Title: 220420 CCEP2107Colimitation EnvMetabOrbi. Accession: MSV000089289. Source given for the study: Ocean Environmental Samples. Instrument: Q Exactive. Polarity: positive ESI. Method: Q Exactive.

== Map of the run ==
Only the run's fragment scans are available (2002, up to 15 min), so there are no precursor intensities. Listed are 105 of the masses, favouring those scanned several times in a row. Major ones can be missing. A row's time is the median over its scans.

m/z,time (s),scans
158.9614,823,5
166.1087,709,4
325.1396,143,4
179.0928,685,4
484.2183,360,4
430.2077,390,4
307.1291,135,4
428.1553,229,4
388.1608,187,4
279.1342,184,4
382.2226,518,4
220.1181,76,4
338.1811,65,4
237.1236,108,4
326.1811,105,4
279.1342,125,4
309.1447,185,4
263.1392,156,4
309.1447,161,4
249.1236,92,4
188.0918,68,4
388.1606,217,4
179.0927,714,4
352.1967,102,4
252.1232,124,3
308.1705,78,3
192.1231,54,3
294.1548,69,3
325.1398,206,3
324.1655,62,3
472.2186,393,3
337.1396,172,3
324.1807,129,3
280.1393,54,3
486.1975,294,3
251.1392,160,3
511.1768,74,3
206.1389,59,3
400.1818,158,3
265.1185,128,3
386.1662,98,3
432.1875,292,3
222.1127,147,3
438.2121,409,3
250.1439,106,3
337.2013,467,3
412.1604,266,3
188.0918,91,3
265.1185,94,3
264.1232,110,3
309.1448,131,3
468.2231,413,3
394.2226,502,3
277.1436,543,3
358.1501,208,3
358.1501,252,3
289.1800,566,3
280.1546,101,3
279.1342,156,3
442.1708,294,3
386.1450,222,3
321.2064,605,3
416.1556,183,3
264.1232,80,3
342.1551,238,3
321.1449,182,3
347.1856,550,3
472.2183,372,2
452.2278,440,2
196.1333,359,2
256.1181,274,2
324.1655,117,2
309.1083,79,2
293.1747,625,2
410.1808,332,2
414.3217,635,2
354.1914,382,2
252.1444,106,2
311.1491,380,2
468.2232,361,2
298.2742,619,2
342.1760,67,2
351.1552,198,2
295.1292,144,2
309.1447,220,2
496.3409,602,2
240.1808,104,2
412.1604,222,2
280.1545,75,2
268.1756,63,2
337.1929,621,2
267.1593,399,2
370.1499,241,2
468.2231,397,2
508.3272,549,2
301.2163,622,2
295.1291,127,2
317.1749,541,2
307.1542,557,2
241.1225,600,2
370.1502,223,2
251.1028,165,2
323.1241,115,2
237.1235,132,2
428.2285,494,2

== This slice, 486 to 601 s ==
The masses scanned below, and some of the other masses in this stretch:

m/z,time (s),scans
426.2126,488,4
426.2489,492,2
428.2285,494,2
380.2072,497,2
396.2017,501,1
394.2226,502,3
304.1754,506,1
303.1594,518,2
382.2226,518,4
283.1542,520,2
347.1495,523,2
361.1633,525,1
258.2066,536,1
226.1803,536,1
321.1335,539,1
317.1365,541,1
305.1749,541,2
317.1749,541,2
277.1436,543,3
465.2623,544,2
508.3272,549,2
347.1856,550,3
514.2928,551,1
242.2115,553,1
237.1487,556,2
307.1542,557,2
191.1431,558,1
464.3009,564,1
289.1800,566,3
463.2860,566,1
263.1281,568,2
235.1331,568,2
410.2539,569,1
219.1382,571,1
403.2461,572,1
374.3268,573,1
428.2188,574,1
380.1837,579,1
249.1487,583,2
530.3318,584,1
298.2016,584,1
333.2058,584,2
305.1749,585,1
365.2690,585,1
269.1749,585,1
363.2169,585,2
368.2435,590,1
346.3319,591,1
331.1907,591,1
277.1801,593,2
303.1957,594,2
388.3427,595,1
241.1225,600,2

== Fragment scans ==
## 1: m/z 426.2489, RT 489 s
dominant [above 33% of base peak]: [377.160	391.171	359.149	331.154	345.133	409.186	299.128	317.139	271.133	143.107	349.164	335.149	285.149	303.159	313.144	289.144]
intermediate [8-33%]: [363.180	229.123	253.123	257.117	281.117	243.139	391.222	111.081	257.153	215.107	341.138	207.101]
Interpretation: Ion C22H36NO7+, likely [M+NH4]+ of C22H32O7; structure open. Some main peaks are unassigned, so the spectrum may be mixed.

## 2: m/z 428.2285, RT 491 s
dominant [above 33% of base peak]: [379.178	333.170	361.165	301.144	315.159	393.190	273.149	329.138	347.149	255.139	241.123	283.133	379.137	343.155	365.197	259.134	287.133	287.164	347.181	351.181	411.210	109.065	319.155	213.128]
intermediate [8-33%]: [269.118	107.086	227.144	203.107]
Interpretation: Ion C21H34NO8+, likely [M+NH4]+ of C21H30O8; structure open. Confidence 0.95.
Peak formulas, by exact mass: 393.190: C21H29O7+ (H2O + NH3 lost); 365.197: C20H29O6+ (CH5NO2 lost); 361.165: C20H25O6+; 351.181: C19H27O6+ (C2H7NO2 lost); 347.149: C19H23O6+; 343.155: C20H23O5+; 333.170: C19H25O5+; 329.138: C19H21O5+; 319.155: C18H23O5+; 315.159: C19H23O4+; 301.144: C18H21O4+; 287.164: C18H23O3+; 283.133: C18H19O3+; 227.144: C16H19O+; 213.128: C15H17O+; 203.107: C13H15O2+; 109.065: C7H9O+; 107.086: C8H11+

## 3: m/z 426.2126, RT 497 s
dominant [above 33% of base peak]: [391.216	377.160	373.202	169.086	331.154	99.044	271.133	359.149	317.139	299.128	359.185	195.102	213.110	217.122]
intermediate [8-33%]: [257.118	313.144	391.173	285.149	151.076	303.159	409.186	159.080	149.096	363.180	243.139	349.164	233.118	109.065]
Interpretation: Ion C21H32NO8+, likely [M+NH4]+ of C21H28O8; structure open. This scan alone may not settle the call. Confidence 0.80.
Peak formulas, by exact mass: 409.186: C21H29O8+ (NH3 lost); 377.160: C20H25O7+; 363.180: C20H27O6+ (CH5NO2 lost); 359.149: C20H23O6+; 349.164: C19H25O6+ (C2H7NO2 lost); 331.154: C19H23O5+; 317.139: C18H21O5+; 313.144: C19H21O4+; 303.159: C18H23O4+; 299.128: C18H19O4+; 285.149: C18H21O3+; 243.139: C16H19O2+; 233.118: C14H17O3+; 217.122: C14H17O2+; 195.102: C11H15O3+; 169.086: C9H13O3+; 159.080: C11H11O+; 151.076: C9H11O2+; 149.096: C10H13O+; 109.065: C7H9O+; 99.044: C5H7O2+

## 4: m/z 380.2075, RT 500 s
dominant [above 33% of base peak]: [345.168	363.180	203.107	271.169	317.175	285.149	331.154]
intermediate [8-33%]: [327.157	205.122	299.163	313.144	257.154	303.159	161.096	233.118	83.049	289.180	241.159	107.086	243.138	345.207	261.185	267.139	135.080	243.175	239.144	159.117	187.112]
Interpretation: Ion C20H30NO6+, likely [M+NH4]+ of C20H26O6; structure open. Confidence 0.94.
Peak formulas, by exact mass: 363.180: C20H27O6+ (NH3 lost); 331.154: C19H23O5+; 317.175: C19H25O4+ (CH5NO2 lost); 313.144: C19H21O4+; 303.159: C18H23O4+ (C2H7NO2 lost); 289.180: C18H25O3+ (C2H5NO3 lost); 285.149: C18H21O3+; 271.169: C18H23O2+; 267.139: C18H19O2+; 261.185: C17H25O2+; 257.154: C17H21O2+; 243.175: C17H23O+; 243.138: C16H19O2+; 241.159: C17H21O+; 239.144: C17H19O+; 233.118: C14H17O3+; 205.122: C13H17O2+; 203.107: C13H15O2+; 187.112: C13H15O+; 161.096: C11H13O+; 159.117: C12H15+; 135.080: C9H11O+; 107.086: C8H11+; 83.049: C5H7O+

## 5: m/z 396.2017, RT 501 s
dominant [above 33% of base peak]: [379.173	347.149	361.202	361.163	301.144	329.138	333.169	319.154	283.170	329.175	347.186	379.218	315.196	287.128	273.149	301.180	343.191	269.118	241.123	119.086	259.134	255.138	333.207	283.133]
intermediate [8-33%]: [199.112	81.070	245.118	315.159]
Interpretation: Ion C20H30NO7+, likely [M+NH4]+ of C20H26O7; structure open. This scan alone may not settle the call. Confidence 0.93.
Peak formulas, by exact mass: 347.149: C19H23O6+; 333.169: C19H25O5+ (CH5NO2 lost); 329.138: C19H21O5+; 319.154: C18H23O5+ (C2H7NO2 lost); 315.159: C19H23O4+; 301.180: C19H25O3+ (CH5NO4 lost); 301.144: C18H21O4+; 287.128: C17H19O4+; 283.170: C19H23O2+; 283.133: C18H19O3+; 273.149: C17H21O3+; 269.118: C17H17O3+; 259.134: C16H19O3+; 255.138: C17H19O2+; 245.118: C15H17O3+; 199.112: C14H15O+; 119.086: C9H11+; 81.070: C6H9+

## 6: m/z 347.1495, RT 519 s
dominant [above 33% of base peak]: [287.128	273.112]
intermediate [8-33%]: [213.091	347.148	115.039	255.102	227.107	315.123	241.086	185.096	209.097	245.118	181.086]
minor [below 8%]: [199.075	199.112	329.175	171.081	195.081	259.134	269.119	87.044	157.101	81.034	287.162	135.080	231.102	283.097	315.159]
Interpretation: Best ion formula, uncertain: C19H23O6+. Confidence 0.75.
Peak formulas, by exact mass: 347.148: C19H23O6+ (precursor); 315.123: C18H19O5+ (CH4O lost); 287.128: C17H19O4+ (C2H4O2 lost); 283.097: C17H15O4+; 273.112: C16H17O4+ (C3H6O2 lost); 259.134: C16H19O3+ (C3H4O3 lost); 255.102: C16H15O3+ (C3H8O3 lost); 245.118: C15H17O3+; 241.086: C15H13O3+; 231.102: C14H15O3+; 227.107: C15H15O2+; 213.091: C14H13O2+; 209.097: C15H13O+; 199.112: C14H15O+; 199.075: C13H11O2+; 195.081: C14H11O+; 185.096: C13H13O+; 181.086: C10H13O3+; 171.081: C12H11O+; 157.101: C12H13+; 135.080: C9H11O+; 115.039: C5H7O3+; 87.044: C4H7O2+; 81.034: C5H5O+

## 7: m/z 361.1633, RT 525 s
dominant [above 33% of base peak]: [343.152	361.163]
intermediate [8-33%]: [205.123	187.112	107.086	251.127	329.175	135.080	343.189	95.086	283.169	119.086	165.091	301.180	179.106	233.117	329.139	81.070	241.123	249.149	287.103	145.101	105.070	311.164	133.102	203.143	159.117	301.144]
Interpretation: Losses from the precursor: H2O to 343.152. Low-mass fragments fit 165.091 C10H13O2+, 159.117 C12H15+, 145.101 C11H13+, 135.080 C9H11O+, 133.102 C10H13+, 119.086 C9H11+, 107.086 C8H11+, 105.070 C8H9+, 95.086 C7H11+, 81.070 C6H9+. Formula: undetermined. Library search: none.

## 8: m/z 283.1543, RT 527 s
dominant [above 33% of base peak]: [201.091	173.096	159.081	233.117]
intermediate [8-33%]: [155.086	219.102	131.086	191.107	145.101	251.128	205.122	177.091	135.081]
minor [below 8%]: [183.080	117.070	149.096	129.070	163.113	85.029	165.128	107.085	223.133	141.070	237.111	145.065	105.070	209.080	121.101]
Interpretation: Ion C15H23O5+, likely [M+H]+ of C15H22O5; structure open. Confidence 0.89.
Peak formulas, by exact mass: 251.128: C14H19O4+ (CH4O lost); 233.117: C14H17O3+; 223.133: C13H19O3+ (C2H4O2 lost); 219.102: C13H15O3+; 209.080: C11H13O4+ (C4H10O lost); 205.122: C13H17O2+ (C2H6O3 lost); 201.091: C13H13O2+; 191.107: C12H15O2+ (C3H8O3 lost); 183.080: C13H11O+; 177.091: C11H13O2+; 173.096: C12H13O+; 165.128: C11H17O+; 163.113: C11H15O+; 155.086: C12H11+; 149.096: C10H13O+; 145.101: C11H13+; 145.065: C10H9O+; 141.070: C11H9+; 135.081: C9H11O+; 131.086: C10H11+; 129.070: C10H9+; 121.101: C9H13+; 117.070: C9H9+; 107.085: C8H11+; 105.070: C8H9+; 85.029: C4H5O2+

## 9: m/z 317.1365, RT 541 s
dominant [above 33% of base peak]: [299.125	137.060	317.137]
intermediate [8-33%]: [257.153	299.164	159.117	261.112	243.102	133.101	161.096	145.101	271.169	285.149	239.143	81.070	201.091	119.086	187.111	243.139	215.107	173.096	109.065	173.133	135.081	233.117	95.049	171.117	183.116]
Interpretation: Best ion formula, uncertain: C16H22NaO5+. Confidence 0.54.
Peak formulas, by exact mass: 317.137: C16H22NaO5+ (precursor); 299.125: C16H20NaO4+ (H2O lost); 261.112: C15H17O4+; 243.139: C16H19O2+; 243.102: C15H15O3+; 233.117: C14H17O3+ (C2H5NaO2 lost); 215.107: C14H15O2+; 201.091: C13H13O2+; 187.111: C13H15O+; 183.116: C14H15+; 173.133: C13H17+; 173.096: C12H13O+; 171.117: C13H15+; 161.096: C11H13O+; 159.117: C12H15+; 145.101: C11H13+; 137.060: C8H9O2+; 135.081: C9H11O+; 133.101: C10H13+; 119.086: C9H11+; 109.065: C7H9O+; 95.049: C6H7O+; 81.070: C6H9+

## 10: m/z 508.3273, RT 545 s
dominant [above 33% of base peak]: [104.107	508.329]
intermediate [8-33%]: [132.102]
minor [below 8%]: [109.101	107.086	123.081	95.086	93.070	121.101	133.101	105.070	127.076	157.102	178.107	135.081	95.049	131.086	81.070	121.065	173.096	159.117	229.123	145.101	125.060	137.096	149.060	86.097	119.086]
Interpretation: Best ion formula, uncertain: C28H46NO7+. This scan alone may not settle the call. Confidence 0.90.
Peak formulas, by exact mass: 508.329: C28H46NO7+ (precursor); 133.101: C10H13+; 132.102: C6H14NO2+; 127.076: C7H11O2+; 123.081: C8H11O+; 121.101: C9H13+; 109.101: C8H13+; 107.086: C8H11+; 105.070: C8H9+; 104.107: C5H14NO+; 95.086: C7H11+; 93.070: C7H9+

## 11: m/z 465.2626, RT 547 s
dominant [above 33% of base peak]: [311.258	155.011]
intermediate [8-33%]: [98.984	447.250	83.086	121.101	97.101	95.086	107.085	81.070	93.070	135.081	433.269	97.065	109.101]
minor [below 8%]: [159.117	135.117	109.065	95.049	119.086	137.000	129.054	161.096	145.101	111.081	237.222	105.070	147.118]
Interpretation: Best ion formula, uncertain: C22H42O8P+. Confidence 0.81.
Peak formulas, by exact mass: 447.250: C22H40O7P+ (H2O lost); 311.258: C19H35O3+; 237.222: C16H29O+; 161.096: C11H13O+; 159.117: C12H15+; 155.011: C3H8O5P+; 147.118: C11H15+; 145.101: C11H13+; 137.000: C3H6O4P+; 135.117: C10H15+; 135.081: C9H11O+; 129.054: C6H9O3+; 121.101: C9H13+; 119.086: C9H11+; 111.081: C7H11O+; 109.101: C8H13+; 109.065: C7H9O+; 107.085: C8H11+; 105.070: C8H9+; 98.984: H4O4P+; 97.101: C7H13+; 97.065: C6H9O+; 95.086: C7H11+; 95.049: C6H7O+; 93.070: C7H9+; 83.086: C6H11+; 81.070: C6H9+

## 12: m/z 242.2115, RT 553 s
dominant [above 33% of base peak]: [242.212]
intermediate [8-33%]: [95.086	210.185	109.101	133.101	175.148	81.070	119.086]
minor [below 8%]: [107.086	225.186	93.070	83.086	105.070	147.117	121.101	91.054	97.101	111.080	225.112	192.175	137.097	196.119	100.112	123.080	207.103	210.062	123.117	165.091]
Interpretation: [M+H]+ of C14H27NO2; a weak lead is methyl (Z)-13-aminotridec-8-enoate, COC(=O)CCCCCCC=CCCCCN or something close to it. Confidence 0.53.
Peak formulas, by exact mass: 242.212: C14H28NO2+ (precursor); 225.186: C14H25O2+ (NH3 lost); 210.185: C13H24NO+ (CH4O lost); 192.175: C13H22N+; 175.148: C13H19+; 147.117: C11H15+; 133.101: C10H13+; 123.117: C9H15+; 123.080: C8H11O+; 121.101: C9H13+; 119.086: C9H11+; 111.080: C7H11O+; 109.101: C8H13+; 107.086: C8H11+; 105.070: C8H9+; 100.112: C6H14N+; 97.101: C7H13+; 95.086: C7H11+; 93.070: C7H9+; 91.054: C7H7+; 83.086: C6H11+; 81.070: C6H9+

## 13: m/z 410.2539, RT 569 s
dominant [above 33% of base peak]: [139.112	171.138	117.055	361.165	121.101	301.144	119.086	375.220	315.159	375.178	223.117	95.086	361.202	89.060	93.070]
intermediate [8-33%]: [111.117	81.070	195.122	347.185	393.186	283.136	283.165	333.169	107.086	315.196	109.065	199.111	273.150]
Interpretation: Best ion formula, uncertain: C22H36NO6+. Confidence 0.90.
Peak formulas, by exact mass: 347.185: C20H27O5+; 315.196: C20H27O3+; 315.159: C19H23O4+; 199.111: C14H15O+; 171.138: C10H19O2+; 139.112: C9H15O+; 121.101: C9H13+; 119.086: C9H11+; 117.055: C5H9O3+; 111.117: C8H15+; 109.065: C7H9O+; 107.086: C8H11+; 95.086: C7H11+; 93.070: C7H9+; 81.070: C6H9+

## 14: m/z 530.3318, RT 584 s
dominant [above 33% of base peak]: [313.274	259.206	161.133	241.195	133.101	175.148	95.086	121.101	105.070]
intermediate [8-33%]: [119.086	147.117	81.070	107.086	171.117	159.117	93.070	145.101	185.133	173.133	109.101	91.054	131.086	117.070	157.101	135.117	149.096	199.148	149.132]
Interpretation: Ion C27H48NO9+, likely [M+NH4]+ of C27H44O9; structure open. Confidence 0.95.
Peak formulas, by exact mass: 313.274: C19H37O3+; 259.206: C18H27O+; 241.195: C18H25+; 199.148: C15H19+; 185.133: C14H17+; 175.148: C13H19+; 173.133: C13H17+; 171.117: C13H15+; 161.133: C12H17+; 159.117: C12H15+; 157.101: C12H13+; 149.132: C11H17+; 149.096: C10H13O+; 147.117: C11H15+; 145.101: C11H13+; 135.117: C10H15+; 133.101: C10H13+; 131.086: C10H11+; 121.101: C9H13+; 119.086: C9H11+; 117.070: C9H9+; 109.101: C8H13+; 107.086: C8H11+; 105.070: C8H9+; 95.086: C7H11+; 93.070: C7H9+; 91.054: C7H7+; 81.070: C6H9+

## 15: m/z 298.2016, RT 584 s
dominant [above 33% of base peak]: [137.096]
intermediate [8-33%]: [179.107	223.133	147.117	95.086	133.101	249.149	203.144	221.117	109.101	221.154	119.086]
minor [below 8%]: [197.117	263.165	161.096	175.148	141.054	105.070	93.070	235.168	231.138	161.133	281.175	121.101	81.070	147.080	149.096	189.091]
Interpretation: The ion is C16H28NO4+. Confidence 1.00.
Peak formulas, by exact mass: 281.175: C16H25O4+ (NH3 lost); 263.165: C16H23O3+ (H2O + NH3 lost); 249.149: C15H21O3+; 231.138: C15H19O2+; 223.133: C13H19O3+ (C3H9NO lost); 221.154: C14H21O2+ (C2H7NO2 lost); 221.117: C13H17O3+; 203.144: C14H19O+; 197.117: C11H17O3+; 179.107: C11H15O2+; 175.148: C13H19+; 161.133: C12H17+; 161.096: C11H13O+; 149.096: C10H13O+; 147.117: C11H15+; 147.080: C10H11O+; 141.054: C7H9O3+; 137.096: C9H13O+; 133.101: C10H13+; 121.101: C9H13+; 119.086: C9H11+; 109.101: C8H13+; 105.070: C8H9+; 95.086: C7H11+; 93.070: C7H9+; 81.070: C6H9+

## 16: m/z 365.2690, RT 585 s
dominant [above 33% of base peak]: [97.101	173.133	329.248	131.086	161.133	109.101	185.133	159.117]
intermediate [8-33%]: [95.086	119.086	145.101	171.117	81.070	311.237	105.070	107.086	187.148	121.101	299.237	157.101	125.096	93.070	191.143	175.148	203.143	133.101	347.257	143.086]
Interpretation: Ion C22H37O4+, likely [M+H]+ of C22H36O4; structure open. Confidence 0.86.
Peak formulas, by exact mass: 329.248: C22H33O2+ (2 H2O lost); 311.237: C22H31O+ (3 H2O lost); 299.237: C21H31O+; 203.143: C14H19O+; 191.143: C13H19O+; 187.148: C14H19+; 185.133: C14H17+; 175.148: C13H19+; 173.133: C13H17+; 171.117: C13H15+; 161.133: C12H17+; 159.117: C12H15+; 157.101: C12H13+; 145.101: C11H13+; 143.086: C11H11+; 133.101: C10H13+; 131.086: C10H11+; 125.096: C8H13O+; 121.101: C9H13+; 119.086: C9H11+; 109.101: C8H13+; 107.086: C8H11+; 105.070: C8H9+; 97.101: C7H13+; 95.086: C7H11+; 93.070: C7H9+; 81.070: C6H9+

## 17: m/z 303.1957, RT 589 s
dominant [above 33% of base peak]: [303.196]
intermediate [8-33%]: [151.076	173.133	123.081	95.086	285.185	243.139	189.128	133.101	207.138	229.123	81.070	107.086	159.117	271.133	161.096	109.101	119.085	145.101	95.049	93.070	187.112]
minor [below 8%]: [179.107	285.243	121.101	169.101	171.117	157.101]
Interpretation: The ion is C19H27O3+. Confidence 1.00.
Peak formulas, by exact mass: 303.196: C19H27O3+ (precursor); 285.185: C19H25O2+ (H2O lost); 243.139: C16H19O2+ (C3H8O lost); 229.123: C15H17O2+ (C4H10O lost); 207.138: C13H19O2+ (C6H8O lost); 189.128: C13H17O+; 187.112: C13H15O+; 179.107: C11H15O2+; 173.133: C13H17+; 171.117: C13H15+; 169.101: C13H13+; 161.096: C11H13O+; 159.117: C12H15+; 157.101: C12H13+; 151.076: C9H11O2+; 145.101: C11H13+; 133.101: C10H13+; 123.081: C8H11O+; 121.101: C9H13+; 119.085: C9H11+; 109.101: C8H13+; 107.086: C8H11+; 95.086: C7H11+; 95.049: C6H7O+; 93.070: C7H9+; 81.070: C6H9+

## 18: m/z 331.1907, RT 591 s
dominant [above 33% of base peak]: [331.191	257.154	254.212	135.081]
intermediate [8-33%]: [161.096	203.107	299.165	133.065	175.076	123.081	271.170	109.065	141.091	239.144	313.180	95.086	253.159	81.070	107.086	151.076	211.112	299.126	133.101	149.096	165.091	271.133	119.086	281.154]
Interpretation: The ion is C20H27O4+. Confidence 1.00.
Peak formulas, by exact mass: 331.191: C20H27O4+ (precursor); 313.180: C20H25O3+ (H2O lost); 299.165: C19H23O3+ (CH4O lost); 281.154: C19H21O2+; 271.170: C18H23O2+ (C2H4O2 lost); 271.133: C17H19O3+ (C3H8O lost); 257.154: C17H21O2+ (C3H6O2 lost); 253.159: C18H21O+ (C2H6O3 lost); 239.144: C17H19O+ (C3H8O3 lost); 211.112: C15H15O+; 203.107: C13H15O2+; 175.076: C11H11O2+; 165.091: C10H13O2+; 161.096: C11H13O+; 151.076: C9H11O2+; 149.096: C10H13O+; 141.091: C8H13O2+; 135.081: C9H11O+; 133.101: C10H13+; 133.065: C9H9O+; 123.081: C8H11O+; 119.086: C9H11+; 109.065: C7H9O+; 107.086: C8H11+; 95.086: C7H11+; 81.070: C6H9+

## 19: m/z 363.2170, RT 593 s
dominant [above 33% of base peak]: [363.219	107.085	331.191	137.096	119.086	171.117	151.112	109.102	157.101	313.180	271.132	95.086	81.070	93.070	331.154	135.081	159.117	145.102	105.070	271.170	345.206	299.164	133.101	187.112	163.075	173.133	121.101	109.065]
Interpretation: Ion C21H31O5+, likely [M+H]+ of C21H30O5; structure open. Confidence 0.84.
Peak formulas, by exact mass: 363.219: C21H31O5+ (precursor); 345.206: C21H29O4+ (H2O lost); 331.191: C20H27O4+ (CH4O lost); 313.180: C20H25O3+; 299.164: C19H23O3+; 271.170: C18H23O2+ (C3H8O3 lost); 187.112: C13H15O+; 173.133: C13H17+; 171.117: C13H15+; 163.075: C10H11O2+; 159.117: C12H15+; 157.101: C12H13+; 151.112: C10H15O+; 145.102: C11H13+; 137.096: C9H13O+; 135.081: C9H11O+; 133.101: C10H13+; 121.101: C9H13+; 119.086: C9H11+; 109.102: C8H13+; 109.065: C7H9O+; 107.085: C8H11+; 105.070: C8H9+; 95.086: C7H11+; 93.070: C7H9+; 81.070: C6H9+

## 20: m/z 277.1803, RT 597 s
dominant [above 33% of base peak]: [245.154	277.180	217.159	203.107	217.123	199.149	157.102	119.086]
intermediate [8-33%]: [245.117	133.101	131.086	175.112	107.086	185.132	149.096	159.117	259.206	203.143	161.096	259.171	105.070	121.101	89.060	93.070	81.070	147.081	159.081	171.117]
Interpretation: The ion is C17H25O3+. Confidence 1.00.
Peak formulas, by exact mass: 277.180: C17H25O3+ (precursor); 245.154: C16H21O2+ (CH4O lost); 217.159: C15H21O+ (C2H4O2 lost); 217.123: C14H17O2+ (C3H8O lost); 203.143: C14H19O+ (C3H6O2 lost); 203.107: C13H15O2+ (C4H10O lost); 199.149: C15H19+ (C2H6O3 lost); 185.132: C14H17+ (C3H8O3 lost); 175.112: C12H15O+; 171.117: C13H15+; 161.096: C11H13O+; 159.117: C12H15+; 159.081: C11H11O+; 157.102: C12H13+; 149.096: C10H13O+; 147.081: C10H11O+; 133.101: C10H13+; 131.086: C10H11+; 121.101: C9H13+; 119.086: C9H11+; 107.086: C8H11+; 105.070: C8H9+; 93.070: C7H9+; 81.070: C6H9+

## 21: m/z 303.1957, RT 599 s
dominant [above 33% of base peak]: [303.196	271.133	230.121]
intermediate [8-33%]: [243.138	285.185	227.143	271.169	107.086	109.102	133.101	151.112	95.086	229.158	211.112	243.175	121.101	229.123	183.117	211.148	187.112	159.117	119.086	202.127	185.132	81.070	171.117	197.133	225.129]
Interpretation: The ion is C19H27O3+. Confidence 1.00.
Peak formulas, by exact mass: 303.196: C19H27O3+ (precursor); 285.185: C19H25O2+ (H2O lost); 271.169: C18H23O2+ (CH4O lost); 243.175: C17H23O+ (C2H4O2 lost); 243.138: C16H19O2+ (C3H8O lost); 229.158: C16H21O+ (C3H6O2 lost); 229.123: C15H17O2+ (C4H10O lost); 227.143: C16H19O+ (C3H8O2 lost); 225.129: C16H17O+; 211.148: C16H19+ (C3H8O3 lost); 197.133: C15H17+; 187.112: C13H15O+; 185.132: C14H17+; 183.117: C14H15+; 171.117: C13H15+; 159.117: C12H15+; 151.112: C10H15O+; 133.101: C10H13+; 121.101: C9H13+; 119.086: C9H11+; 109.102: C8H13+; 107.086: C8H11+; 95.086: C7H11+; 81.070: C6H9+

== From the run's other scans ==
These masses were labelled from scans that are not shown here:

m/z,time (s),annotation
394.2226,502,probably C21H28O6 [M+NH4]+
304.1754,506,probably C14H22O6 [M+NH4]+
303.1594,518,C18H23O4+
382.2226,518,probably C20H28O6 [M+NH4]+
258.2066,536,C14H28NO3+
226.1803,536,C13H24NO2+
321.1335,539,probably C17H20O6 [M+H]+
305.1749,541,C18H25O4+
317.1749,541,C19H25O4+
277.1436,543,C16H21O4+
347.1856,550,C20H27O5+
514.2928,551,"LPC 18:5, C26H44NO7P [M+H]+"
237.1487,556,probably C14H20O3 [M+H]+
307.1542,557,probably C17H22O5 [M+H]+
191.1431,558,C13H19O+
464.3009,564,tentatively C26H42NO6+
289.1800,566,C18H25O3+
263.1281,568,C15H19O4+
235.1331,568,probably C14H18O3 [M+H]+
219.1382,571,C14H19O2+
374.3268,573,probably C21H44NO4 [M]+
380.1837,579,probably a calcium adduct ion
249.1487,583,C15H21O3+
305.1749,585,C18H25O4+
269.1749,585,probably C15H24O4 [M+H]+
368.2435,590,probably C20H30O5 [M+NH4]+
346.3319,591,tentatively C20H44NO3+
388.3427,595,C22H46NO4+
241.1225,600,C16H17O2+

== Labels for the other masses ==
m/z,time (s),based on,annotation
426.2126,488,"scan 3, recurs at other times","probably C21H28O8 [M+NH4]+ (perhaps background, or a peak's tail)"
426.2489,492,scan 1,probably C22H32O7 [M+NH4]+ (the spectrum may be mixed)
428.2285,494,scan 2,probably C21H30O8 [M+NH4]+
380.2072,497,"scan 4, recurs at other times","probably C20H26O6 [M+NH4]+ (perhaps background, or a peak's tail)"
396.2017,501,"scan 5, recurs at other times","probably C20H26O7 [M+NH4]+ (perhaps background, or a peak's tail)"
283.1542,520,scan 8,probably C15H22O5 [M+H]+
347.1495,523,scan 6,tentatively C19H23O6+
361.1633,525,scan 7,no label
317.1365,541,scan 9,tentatively C16H22NaO5+
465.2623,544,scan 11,tentatively C22H42O8P+
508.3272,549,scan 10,tentatively C28H46NO7+
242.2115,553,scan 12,"tentatively methyl (Z)-13-aminotridec-8-enoate or an isomer, C14H27NO2 [M+H]+"
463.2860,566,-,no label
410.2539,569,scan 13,tentatively C22H36NO6+
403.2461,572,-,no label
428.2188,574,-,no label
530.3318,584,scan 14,probably C27H44O9 [M+NH4]+
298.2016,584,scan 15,C16H28NO4+
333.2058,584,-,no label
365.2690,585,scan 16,probably C22H36O4 [M+H]+
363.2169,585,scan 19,probably C21H30O5 [M+H]+
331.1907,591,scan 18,C20H27O4+
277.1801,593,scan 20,C17H25O3+
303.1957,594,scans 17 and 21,C19H27O3+